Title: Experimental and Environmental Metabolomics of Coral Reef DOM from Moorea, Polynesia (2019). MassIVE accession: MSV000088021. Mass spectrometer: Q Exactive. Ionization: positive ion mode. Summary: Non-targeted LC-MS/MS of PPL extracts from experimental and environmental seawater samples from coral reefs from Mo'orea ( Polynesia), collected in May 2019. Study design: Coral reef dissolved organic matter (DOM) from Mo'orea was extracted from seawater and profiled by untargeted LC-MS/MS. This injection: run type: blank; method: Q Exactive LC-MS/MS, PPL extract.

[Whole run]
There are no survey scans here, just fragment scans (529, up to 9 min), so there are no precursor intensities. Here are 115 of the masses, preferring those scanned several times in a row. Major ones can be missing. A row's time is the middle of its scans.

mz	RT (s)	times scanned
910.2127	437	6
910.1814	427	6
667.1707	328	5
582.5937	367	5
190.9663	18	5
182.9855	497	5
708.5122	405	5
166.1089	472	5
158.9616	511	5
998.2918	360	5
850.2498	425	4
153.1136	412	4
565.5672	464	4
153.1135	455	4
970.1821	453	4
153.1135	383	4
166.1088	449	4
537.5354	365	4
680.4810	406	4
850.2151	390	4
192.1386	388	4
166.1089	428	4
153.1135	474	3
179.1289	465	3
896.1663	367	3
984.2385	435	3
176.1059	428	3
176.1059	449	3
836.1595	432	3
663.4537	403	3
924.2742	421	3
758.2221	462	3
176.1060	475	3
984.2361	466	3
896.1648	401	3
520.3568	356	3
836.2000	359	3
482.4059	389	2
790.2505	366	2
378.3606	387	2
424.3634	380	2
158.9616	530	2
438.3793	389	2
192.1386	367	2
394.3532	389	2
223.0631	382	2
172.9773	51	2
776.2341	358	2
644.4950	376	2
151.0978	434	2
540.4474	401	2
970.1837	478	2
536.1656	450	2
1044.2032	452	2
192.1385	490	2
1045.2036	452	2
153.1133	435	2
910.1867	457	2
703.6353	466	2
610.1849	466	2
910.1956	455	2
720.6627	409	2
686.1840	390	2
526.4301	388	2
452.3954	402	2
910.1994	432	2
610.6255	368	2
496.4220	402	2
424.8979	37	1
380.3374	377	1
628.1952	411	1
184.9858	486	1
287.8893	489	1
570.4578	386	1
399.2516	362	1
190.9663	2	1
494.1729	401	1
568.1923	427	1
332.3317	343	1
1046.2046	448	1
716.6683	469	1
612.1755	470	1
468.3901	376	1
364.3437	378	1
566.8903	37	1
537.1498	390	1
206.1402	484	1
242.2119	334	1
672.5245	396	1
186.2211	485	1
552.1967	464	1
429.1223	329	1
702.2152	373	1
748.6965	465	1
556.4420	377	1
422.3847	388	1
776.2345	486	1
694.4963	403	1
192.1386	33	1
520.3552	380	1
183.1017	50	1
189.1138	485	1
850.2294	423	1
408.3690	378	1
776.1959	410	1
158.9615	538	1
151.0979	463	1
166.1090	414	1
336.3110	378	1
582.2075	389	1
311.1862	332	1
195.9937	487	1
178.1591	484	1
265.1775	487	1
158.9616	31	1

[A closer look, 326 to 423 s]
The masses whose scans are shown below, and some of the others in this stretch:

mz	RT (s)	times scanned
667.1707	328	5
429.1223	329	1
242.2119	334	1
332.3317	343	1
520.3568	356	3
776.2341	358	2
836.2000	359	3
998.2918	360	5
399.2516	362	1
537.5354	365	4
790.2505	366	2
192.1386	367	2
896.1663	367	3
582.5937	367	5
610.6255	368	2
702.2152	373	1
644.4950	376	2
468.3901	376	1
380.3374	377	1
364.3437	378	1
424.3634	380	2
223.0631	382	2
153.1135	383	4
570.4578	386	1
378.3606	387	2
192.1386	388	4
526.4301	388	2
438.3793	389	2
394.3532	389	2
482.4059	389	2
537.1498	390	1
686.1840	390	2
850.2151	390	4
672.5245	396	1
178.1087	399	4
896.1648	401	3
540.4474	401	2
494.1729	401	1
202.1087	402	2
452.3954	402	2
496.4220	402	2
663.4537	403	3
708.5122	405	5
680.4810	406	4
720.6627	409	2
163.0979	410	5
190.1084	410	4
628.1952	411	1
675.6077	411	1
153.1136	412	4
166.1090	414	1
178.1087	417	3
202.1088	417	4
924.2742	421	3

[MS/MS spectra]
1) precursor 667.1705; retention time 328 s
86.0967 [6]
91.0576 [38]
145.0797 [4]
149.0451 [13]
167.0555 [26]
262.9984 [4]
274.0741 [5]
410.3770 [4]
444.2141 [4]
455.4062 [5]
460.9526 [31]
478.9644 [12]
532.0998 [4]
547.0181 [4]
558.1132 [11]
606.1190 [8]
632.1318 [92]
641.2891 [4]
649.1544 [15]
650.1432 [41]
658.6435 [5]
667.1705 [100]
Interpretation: Mass differences fit NH3 to 650.1432, H2O + NH3 to 632.1318. Low-mass fragments fit 86.0967 C5H12N+.

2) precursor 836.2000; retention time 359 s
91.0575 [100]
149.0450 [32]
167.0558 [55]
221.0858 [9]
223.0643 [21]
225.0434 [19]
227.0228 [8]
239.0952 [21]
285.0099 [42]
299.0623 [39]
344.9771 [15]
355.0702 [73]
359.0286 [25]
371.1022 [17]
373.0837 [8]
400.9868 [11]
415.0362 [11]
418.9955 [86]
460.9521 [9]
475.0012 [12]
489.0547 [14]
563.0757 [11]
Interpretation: Reads as siloxane background ion.

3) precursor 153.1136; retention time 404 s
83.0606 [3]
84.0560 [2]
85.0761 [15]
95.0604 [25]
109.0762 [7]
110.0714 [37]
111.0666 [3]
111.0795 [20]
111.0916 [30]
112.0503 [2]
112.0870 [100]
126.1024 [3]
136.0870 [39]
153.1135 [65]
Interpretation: Composition C7H13N4+; not identified further.
Fragment ions:
- 153.1135 precursor
- 136.0870 C7H10N3+ (NH3 lost)
- 112.0870 C5H10N3+ (C2H3N lost)
- 111.0916 C6H11N2+ (CH2N2 lost)
- 110.0714 C5H8N3+ (C2H5N lost)
- 109.0762 C6H9N2+ (CH4N2 lost)
- 95.0604 C5H7N2+ (C2H6N2 lost)
- 85.0761 C4H9N2+ (C3H4N2 lost)

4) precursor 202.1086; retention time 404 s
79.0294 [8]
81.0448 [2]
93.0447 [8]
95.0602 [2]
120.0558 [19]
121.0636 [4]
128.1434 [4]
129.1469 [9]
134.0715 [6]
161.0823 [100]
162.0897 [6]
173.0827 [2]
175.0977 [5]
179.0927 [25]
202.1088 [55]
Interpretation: Composition C10H12N5+; not identified further.
Fragment ions:
- 202.1088 precursor
- 175.0977 C9H11N4+ (HCN lost)
- 161.0823 C8H9N4+ (C2H3N lost)
- 134.0715 C7H8N3+ (C3H4N2 lost)
- 120.0558 C6H6N3+ (C4H6N2 lost)
- 93.0447 C5H5N2+
- 79.0294 C4H3N2+

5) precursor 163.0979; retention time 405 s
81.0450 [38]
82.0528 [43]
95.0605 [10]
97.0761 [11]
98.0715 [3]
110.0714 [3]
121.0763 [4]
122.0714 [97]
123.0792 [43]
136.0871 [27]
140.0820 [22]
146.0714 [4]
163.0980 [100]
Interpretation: Composition C8H11N4+; not identified further.
Fragment ions:
- 163.0980 precursor
- 136.0871 C7H10N3+ (HCN lost)
- 123.0792 C6H9N3+•
- 122.0714 C6H8N3+ (C2H3N lost)
- 121.0763 C7H9N2+ (CH2N2 lost)
- 97.0761 C5H9N2+ (C3H2N2 lost)
- 95.0605 C5H7N2+ (C3H4N2 lost)
- 81.0450 C4H5N2+ (C4H6N2 lost)

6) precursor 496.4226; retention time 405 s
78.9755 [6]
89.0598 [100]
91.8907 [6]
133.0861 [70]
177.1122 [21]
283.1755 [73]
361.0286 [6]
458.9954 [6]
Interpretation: Likely formula C26H54O7 ([M+NH4]+, ion C26H58NO7+).
Fragment ions:
- 283.1755 C12H27O7+

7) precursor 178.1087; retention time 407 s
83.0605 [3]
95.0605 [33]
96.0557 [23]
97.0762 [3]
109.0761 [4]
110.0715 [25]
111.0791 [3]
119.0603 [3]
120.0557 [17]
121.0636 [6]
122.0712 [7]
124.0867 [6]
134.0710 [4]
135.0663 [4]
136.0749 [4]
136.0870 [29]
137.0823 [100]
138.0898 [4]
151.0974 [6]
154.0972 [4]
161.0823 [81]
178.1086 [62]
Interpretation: Composition C8H12N5+; not identified further.
Fragment ions:
- 178.1086 precursor
- 161.0823 C8H9N4+ (NH3 lost)
- 151.0974 C7H11N4+ (HCN lost)
- 137.0823 C6H9N4+ (C2H3N lost)
- 136.0870 C7H10N3+ (CH2N2 lost)
- 135.0663 C6H7N4+ (C2H5N lost)
- 124.0867 C6H10N3+ (C2H2N2 lost)
- 122.0712 C6H8N3+ (C2H4N2 lost)
- 120.0557 C6H6N3+ (C2H6N2 lost)
- 110.0715 C5H8N3+ (C3H4N2 lost)
- 96.0557 C4H6N3+ (C4H6N2 lost)
- 95.0605 C5H7N2+ (C3H5N3 lost)

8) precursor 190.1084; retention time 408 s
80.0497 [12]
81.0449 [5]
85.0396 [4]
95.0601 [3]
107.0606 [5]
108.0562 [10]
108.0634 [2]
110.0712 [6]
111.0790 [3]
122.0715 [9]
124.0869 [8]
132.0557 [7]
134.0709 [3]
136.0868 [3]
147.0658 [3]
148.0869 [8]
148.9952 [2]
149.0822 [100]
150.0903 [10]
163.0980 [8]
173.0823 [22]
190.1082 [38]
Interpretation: Composition C9H12N5+; not identified further.
Fragment ions:
- 190.1082 precursor
- 173.0823 C9H9N4+ (NH3 lost)
- 163.0980 C8H11N4+ (HCN lost)
- 149.0822 C7H9N4+ (C2H3N lost)
- 148.0869 C8H10N3+ (CH2N2 lost)
- 132.0557 C7H6N3+ (C2H6N2 lost)
- 124.0869 C6H10N3+ (C3H2N2 lost)
- 122.0715 C6H8N3+ (C3H4N2 lost)
- 110.0712 C5H8N3+ (C4H4N2 lost)
- 108.0562 C5H6N3+ (C4H6N2 lost)
- 107.0606 C6H7N2+ (C3H5N3 lost)
- 81.0449 C4H5N2+
- 80.0497 C5H6N+

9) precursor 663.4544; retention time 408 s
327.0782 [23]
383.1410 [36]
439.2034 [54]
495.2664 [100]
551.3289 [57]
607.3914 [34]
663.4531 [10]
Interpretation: C42H63O4P, seen as [M+H]+. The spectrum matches Tris(2,4-di-tert-butylphenyl)phosphate, CC(C)(C)c1ccc(OP(=O)(Oc2ccc(C(C)(C)C)cc2C(C)(C)C)Oc2ccc(C(C)(C)C)cc2C(C)(C)C)c(C(C)(C)C)c1 (MSI level 2).
Fragment ions:
- 663.4531 precursor
- 607.3914 C38H56O4P+ (C4H8 lost)
- 551.3289 C34H48O4P+
- 495.2664 C30H40O4P+
- 439.2034 C26H32O4P+
- 383.1410 C22H24O4P+

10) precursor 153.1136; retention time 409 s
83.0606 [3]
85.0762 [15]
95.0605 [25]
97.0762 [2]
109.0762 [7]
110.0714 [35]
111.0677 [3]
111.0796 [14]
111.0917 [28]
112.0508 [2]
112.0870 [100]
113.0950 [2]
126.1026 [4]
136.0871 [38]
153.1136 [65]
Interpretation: Composition C7H13N4+; not identified further.
Fragment ions:
- 153.1136 precursor
- 136.0871 C7H10N3+ (NH3 lost)
- 126.1026 C6H12N3+ (HCN lost)
- 112.0870 C5H10N3+ (C2H3N lost)
- 111.0917 C6H11N2+ (CH2N2 lost)
- 110.0714 C5H8N3+ (C2H5N lost)
- 109.0762 C6H9N2+ (CH4N2 lost)
- 95.0605 C5H7N2+ (C2H6N2 lost)
- 85.0762 C4H9N2+ (C3H4N2 lost)

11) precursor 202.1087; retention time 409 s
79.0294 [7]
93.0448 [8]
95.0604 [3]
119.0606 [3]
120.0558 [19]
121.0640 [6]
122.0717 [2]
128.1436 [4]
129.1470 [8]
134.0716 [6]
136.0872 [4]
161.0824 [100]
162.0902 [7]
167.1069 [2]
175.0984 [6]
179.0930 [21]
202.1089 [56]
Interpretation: Composition C10H12N5+; not identified further.
Fragment ions:
- 202.1089 precursor
- 175.0984 C9H11N4+ (HCN lost)
- 161.0824 C8H9N4+ (C2H3N lost)
- 134.0716 C7H8N3+ (C3H4N2 lost)
- 120.0558 C6H6N3+ (C4H6N2 lost)
- 93.0448 C5H5N2+
- 79.0294 C4H3N2+

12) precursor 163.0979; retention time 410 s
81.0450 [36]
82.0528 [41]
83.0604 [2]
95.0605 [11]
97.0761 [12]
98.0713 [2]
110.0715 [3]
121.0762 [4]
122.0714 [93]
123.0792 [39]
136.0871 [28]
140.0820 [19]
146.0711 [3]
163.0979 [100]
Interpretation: Composition C8H11N4+; not identified further.
Fragment ions:
- 163.0979 precursor
- 136.0871 C7H10N3+ (HCN lost)
- 123.0792 C6H9N3+•
- 122.0714 C6H8N3+ (C2H3N lost)
- 121.0762 C7H9N2+ (CH2N2 lost)
- 97.0761 C5H9N2+ (C3H2N2 lost)
- 95.0605 C5H7N2+ (C3H4N2 lost)
- 81.0450 C4H5N2+ (C4H6N2 lost)

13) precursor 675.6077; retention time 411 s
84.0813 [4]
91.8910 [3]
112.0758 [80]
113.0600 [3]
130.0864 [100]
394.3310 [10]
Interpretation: Tentative composition C42H79N2O4+.
Chance of each structure for C42H78N2O4 [M+H]+:
- 2,6-bis[[(Z)-octadec-9-enoyl]amino]hexanoic acid, CCCCCCCCC=CCCCCCCCC(=O)NCCCCC(NC(=O)CCCCCCCC=CCCCCCCCC)C(=O)O 0.06
- CCCCCCCCC=CCCCCCCCC(=O)NC(CCCCC(=O)O)NC(=O)CCCCCCCC=CCCCCCCCC (in silico) 0.04
- other 0.90
Fragment ions:
- 394.3310 C24H44NO3+
- 130.0864 C6H12NO2+
- 112.0758 C6H10NO+
- 84.0813 C5H10N+

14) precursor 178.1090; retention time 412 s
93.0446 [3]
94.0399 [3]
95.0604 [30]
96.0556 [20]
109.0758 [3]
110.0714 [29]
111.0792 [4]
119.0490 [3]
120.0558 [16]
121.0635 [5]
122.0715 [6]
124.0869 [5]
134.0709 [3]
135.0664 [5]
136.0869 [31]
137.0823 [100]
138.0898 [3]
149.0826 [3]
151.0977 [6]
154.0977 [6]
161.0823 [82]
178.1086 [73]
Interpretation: Composition C8H12N5+; not identified further.
Fragment ions:
- 178.1086 precursor
- 161.0823 C8H9N4+ (NH3 lost)
- 151.0977 C7H11N4+ (HCN lost)
- 137.0823 C6H9N4+ (C2H3N lost)
- 136.0869 C7H10N3+ (CH2N2 lost)
- 135.0664 C6H7N4+ (C2H5N lost)
- 124.0869 C6H10N3+ (C2H2N2 lost)
- 122.0715 C6H8N3+ (C2H4N2 lost)
- 120.0558 C6H6N3+ (C2H6N2 lost)
- 110.0714 C5H8N3+ (C3H4N2 lost)
- 96.0556 C4H6N3+ (C4H6N2 lost)
- 95.0604 C5H7N2+ (C3H5N3 lost)

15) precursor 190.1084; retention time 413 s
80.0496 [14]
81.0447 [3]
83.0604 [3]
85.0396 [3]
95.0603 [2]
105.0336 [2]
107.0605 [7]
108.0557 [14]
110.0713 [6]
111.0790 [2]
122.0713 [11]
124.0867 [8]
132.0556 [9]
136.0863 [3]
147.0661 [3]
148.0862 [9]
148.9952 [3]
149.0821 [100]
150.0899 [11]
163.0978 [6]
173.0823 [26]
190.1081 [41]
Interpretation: Composition C9H12N5+; not identified further.
Fragment ions:
- 190.1081 precursor
- 173.0823 C9H9N4+ (NH3 lost)
- 163.0978 C8H11N4+ (HCN lost)
- 150.0899 C7H10N4+•
- 149.0821 C7H9N4+ (C2H3N lost)
- 148.0862 C8H10N3+ (CH2N2 lost)
- 132.0556 C7H6N3+ (C2H6N2 lost)
- 124.0867 C6H10N3+ (C3H2N2 lost)
- 122.0713 C6H8N3+ (C3H4N2 lost)
- 110.0713 C5H8N3+ (C4H4N2 lost)
- 108.0557 C5H6N3+ (C4H6N2 lost)
- 107.0605 C6H7N2+ (C3H5N3 lost)
- 80.0496 C5H6N+

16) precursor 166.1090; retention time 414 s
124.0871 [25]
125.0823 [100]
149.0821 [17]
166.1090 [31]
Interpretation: Composition C7H12N5+; not identified further.
Fragment ions:
- 166.1090 precursor
- 149.0821 C7H9N4+ (NH3 lost)
- 125.0823 C5H9N4+ (C2H3N lost)
- 124.0871 C6H10N3+ (CH2N2 lost)

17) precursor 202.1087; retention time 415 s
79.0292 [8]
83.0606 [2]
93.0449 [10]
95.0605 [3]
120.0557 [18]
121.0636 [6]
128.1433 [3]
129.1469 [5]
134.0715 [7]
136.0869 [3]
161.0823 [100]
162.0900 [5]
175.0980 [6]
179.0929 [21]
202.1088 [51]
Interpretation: Composition C10H12N5+; not identified further.
Fragment ions:
- 202.1088 precursor
- 175.0980 C9H11N4+ (HCN lost)
- 161.0823 C8H9N4+ (C2H3N lost)
- 134.0715 C7H8N3+ (C3H4N2 lost)
- 120.0557 C6H6N3+ (C4H6N2 lost)
- 93.0449 C5H5N2+
- 79.0292 C4H3N2+

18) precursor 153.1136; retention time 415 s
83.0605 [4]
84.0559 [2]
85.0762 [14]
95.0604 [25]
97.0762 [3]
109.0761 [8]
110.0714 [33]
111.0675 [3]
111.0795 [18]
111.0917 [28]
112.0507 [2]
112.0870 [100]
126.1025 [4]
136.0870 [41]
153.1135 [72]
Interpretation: Composition C7H13N4+; not identified further.
Fragment ions:
- 153.1135 precursor
- 136.0870 C7H10N3+ (NH3 lost)
- 126.1025 C6H12N3+ (HCN lost)
- 112.0870 C5H10N3+ (C2H3N lost)
- 111.0917 C6H11N2+ (CH2N2 lost)
- 110.0714 C5H8N3+ (C2H5N lost)
- 109.0761 C6H9N2+ (CH4N2 lost)
- 95.0604 C5H7N2+ (C2H6N2 lost)
- 85.0762 C4H9N2+ (C3H4N2 lost)

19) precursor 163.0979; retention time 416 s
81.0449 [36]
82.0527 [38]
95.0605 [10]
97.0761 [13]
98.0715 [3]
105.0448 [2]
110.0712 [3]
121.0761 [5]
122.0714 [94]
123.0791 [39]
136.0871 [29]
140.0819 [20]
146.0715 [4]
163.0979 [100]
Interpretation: Composition C8H11N4+; not identified further.
Fragment ions:
- 163.0979 precursor
- 136.0871 C7H10N3+ (HCN lost)
- 123.0791 C6H9N3+•
- 122.0714 C6H8N3+ (C2H3N lost)
- 121.0761 C7H9N2+ (CH2N2 lost)
- 97.0761 C5H9N2+ (C3H2N2 lost)
- 95.0605 C5H7N2+ (C3H4N2 lost)
- 81.0449 C4H5N2+ (C4H6N2 lost)

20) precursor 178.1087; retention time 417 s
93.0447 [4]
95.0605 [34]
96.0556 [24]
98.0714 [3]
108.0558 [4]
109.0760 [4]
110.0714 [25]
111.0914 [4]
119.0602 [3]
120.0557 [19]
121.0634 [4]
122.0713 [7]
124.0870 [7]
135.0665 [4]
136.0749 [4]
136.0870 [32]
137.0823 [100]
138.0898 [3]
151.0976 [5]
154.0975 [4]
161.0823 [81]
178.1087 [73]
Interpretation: Composition C8H12N5+; not identified further.
Fragment ions:
- 178.1087 precursor
- 161.0823 C8H9N4+ (NH3 lost)
- 151.0976 C7H11N4+ (HCN lost)
- 137.0823 C6H9N4+ (C2H3N lost)
- 136.0870 C7H10N3+ (CH2N2 lost)
- 124.0870 C6H10N3+ (C2H2N2 lost)
- 122.0713 C6H8N3+ (C2H4N2 lost)
- 120.0557 C6H6N3+ (C2H6N2 lost)
- 110.0714 C5H8N3+ (C3H4N2 lost)
- 96.0556 C4H6N3+ (C4H6N2 lost)
- 95.0605 C5H7N2+ (C3H5N3 lost)
- 93.0447 C5H5N2+ (C3H7N3 lost)

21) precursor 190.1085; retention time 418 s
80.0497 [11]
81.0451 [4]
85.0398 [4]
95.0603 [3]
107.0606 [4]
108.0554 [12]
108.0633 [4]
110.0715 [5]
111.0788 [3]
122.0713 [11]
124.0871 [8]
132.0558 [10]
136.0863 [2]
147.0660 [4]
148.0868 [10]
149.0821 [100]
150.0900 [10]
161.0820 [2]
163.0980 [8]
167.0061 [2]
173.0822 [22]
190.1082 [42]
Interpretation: Composition C9H12N5+; not identified further.
Fragment ions:
- 190.1082 precursor
- 173.0822 C9H9N4+ (NH3 lost)
- 163.0980 C8H11N4+ (HCN lost)
- 150.0900 C7H10N4+•
- 149.0821 C7H9N4+ (C2H3N lost)
- 148.0868 C8H10N3+ (CH2N2 lost)
- 132.0558 C7H6N3+ (C2H6N2 lost)
- 124.0871 C6H10N3+ (C3H2N2 lost)
- 122.0713 C6H8N3+ (C3H4N2 lost)
- 110.0715 C5H8N3+ (C4H4N2 lost)
- 108.0554 C5H6N3+ (C4H6N2 lost)
- 107.0606 C6H7N2+ (C3H5N3 lost)
- 81.0451 C4H5N2+
- 80.0497 C5H6N+

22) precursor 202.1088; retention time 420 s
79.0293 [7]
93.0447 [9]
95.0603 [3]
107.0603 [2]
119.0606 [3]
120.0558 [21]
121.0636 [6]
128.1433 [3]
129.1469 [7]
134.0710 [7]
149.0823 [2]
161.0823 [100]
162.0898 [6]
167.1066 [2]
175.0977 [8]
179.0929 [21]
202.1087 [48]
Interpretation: Composition C10H12N5+; not identified further.
Fragment ions:
- 202.1087 precursor
- 175.0977 C9H11N4+ (HCN lost)
- 161.0823 C8H9N4+ (C2H3N lost)
- 134.0710 C7H8N3+ (C3H4N2 lost)
- 120.0558 C6H6N3+ (C4H6N2 lost)
- 93.0447 C5H5N2+
- 79.0293 C4H3N2+

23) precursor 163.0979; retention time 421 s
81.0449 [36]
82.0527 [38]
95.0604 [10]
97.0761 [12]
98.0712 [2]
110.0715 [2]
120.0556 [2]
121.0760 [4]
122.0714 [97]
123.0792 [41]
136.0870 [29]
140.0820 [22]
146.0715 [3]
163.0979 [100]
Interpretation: Composition C8H11N4+; not identified further.
Fragment ions:
- 163.0979 precursor
- 136.0870 C7H10N3+ (HCN lost)
- 123.0792 C6H9N3+•
- 122.0714 C6H8N3+ (C2H3N lost)
- 97.0761 C5H9N2+ (C3H2N2 lost)
- 95.0604 C5H7N2+ (C3H4N2 lost)
- 81.0449 C4H5N2+ (C4H6N2 lost)

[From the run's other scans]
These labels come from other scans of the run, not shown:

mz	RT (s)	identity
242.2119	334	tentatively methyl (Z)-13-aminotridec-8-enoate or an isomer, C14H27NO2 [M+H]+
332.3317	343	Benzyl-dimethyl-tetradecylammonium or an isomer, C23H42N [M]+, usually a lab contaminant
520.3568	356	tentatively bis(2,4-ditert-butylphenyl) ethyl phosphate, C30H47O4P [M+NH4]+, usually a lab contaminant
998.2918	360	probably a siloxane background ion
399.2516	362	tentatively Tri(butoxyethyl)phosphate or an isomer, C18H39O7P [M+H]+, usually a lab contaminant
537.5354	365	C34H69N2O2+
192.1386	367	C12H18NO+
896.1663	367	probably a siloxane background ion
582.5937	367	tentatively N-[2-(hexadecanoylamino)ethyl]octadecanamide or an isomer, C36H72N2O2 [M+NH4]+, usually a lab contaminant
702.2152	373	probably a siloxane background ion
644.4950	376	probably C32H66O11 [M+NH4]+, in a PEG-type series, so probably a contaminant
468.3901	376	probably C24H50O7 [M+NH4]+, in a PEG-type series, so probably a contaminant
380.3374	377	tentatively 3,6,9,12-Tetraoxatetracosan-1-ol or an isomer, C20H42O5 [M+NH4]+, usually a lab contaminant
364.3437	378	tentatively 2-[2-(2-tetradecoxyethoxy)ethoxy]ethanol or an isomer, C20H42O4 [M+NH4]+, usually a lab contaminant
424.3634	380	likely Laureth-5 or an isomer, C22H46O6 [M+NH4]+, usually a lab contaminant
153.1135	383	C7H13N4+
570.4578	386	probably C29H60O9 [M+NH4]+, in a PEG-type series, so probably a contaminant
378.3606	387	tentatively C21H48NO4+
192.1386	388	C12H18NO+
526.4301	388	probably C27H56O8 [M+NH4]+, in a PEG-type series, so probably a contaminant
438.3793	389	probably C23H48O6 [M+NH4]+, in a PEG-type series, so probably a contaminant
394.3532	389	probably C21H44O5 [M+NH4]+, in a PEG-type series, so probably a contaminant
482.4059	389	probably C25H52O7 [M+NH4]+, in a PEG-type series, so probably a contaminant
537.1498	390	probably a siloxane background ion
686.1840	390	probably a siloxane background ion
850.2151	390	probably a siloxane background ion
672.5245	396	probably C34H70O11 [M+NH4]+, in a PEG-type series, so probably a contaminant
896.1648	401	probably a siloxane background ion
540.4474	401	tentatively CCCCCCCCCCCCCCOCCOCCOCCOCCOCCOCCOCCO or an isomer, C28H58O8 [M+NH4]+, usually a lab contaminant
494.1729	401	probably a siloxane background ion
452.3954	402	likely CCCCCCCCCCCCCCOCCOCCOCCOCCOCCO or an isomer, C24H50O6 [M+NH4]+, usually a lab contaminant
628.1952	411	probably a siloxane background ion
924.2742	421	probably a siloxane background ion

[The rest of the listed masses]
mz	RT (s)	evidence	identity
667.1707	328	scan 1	not assigned
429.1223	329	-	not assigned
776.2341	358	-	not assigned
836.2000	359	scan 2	probably a siloxane background ion
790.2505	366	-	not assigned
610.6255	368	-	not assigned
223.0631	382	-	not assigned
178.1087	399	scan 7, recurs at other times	C8H12N5+ (perhaps background, or a peak's tail)
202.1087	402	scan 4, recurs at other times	C10H12N5+ (perhaps background, or a peak's tail)
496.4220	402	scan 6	probably C26H54O7 [M+NH4]+, in a PEG-type series, so probably a contaminant
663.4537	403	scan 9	putatively Tris(2,4-di-tert-butylphenyl)phosphate, C42H63O4P [M+H]+, usually a lab contaminant
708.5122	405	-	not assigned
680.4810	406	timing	probably [M+NH4]+ of the molecule that gives 663.4537 (putatively Tris(2,4-di-tert-butylphenyl)phosphate), usually a lab contaminant
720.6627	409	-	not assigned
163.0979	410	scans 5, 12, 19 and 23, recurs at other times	C8H11N4+ (perhaps background, or a peak's tail)
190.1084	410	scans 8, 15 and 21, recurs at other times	C9H12N5+ (perhaps background, or a peak's tail)
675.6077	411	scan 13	tentatively C42H79N2O4+
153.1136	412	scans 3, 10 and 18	C7H13N4+
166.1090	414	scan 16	C7H12N5+
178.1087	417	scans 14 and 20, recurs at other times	C8H12N5+ (perhaps background, or a peak's tail)
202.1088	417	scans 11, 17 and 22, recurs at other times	C10H12N5+ (perhaps background, or a peak's tail)

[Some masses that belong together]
- At 403 s, 2 masses probably come from one molecule, putatively Tris(2,4-di-tert-butylphenyl)phosphate (C42H63O4P), usually a lab contaminant: 663.4537 [M+H]+ and 680.4810 [M+NH4]+.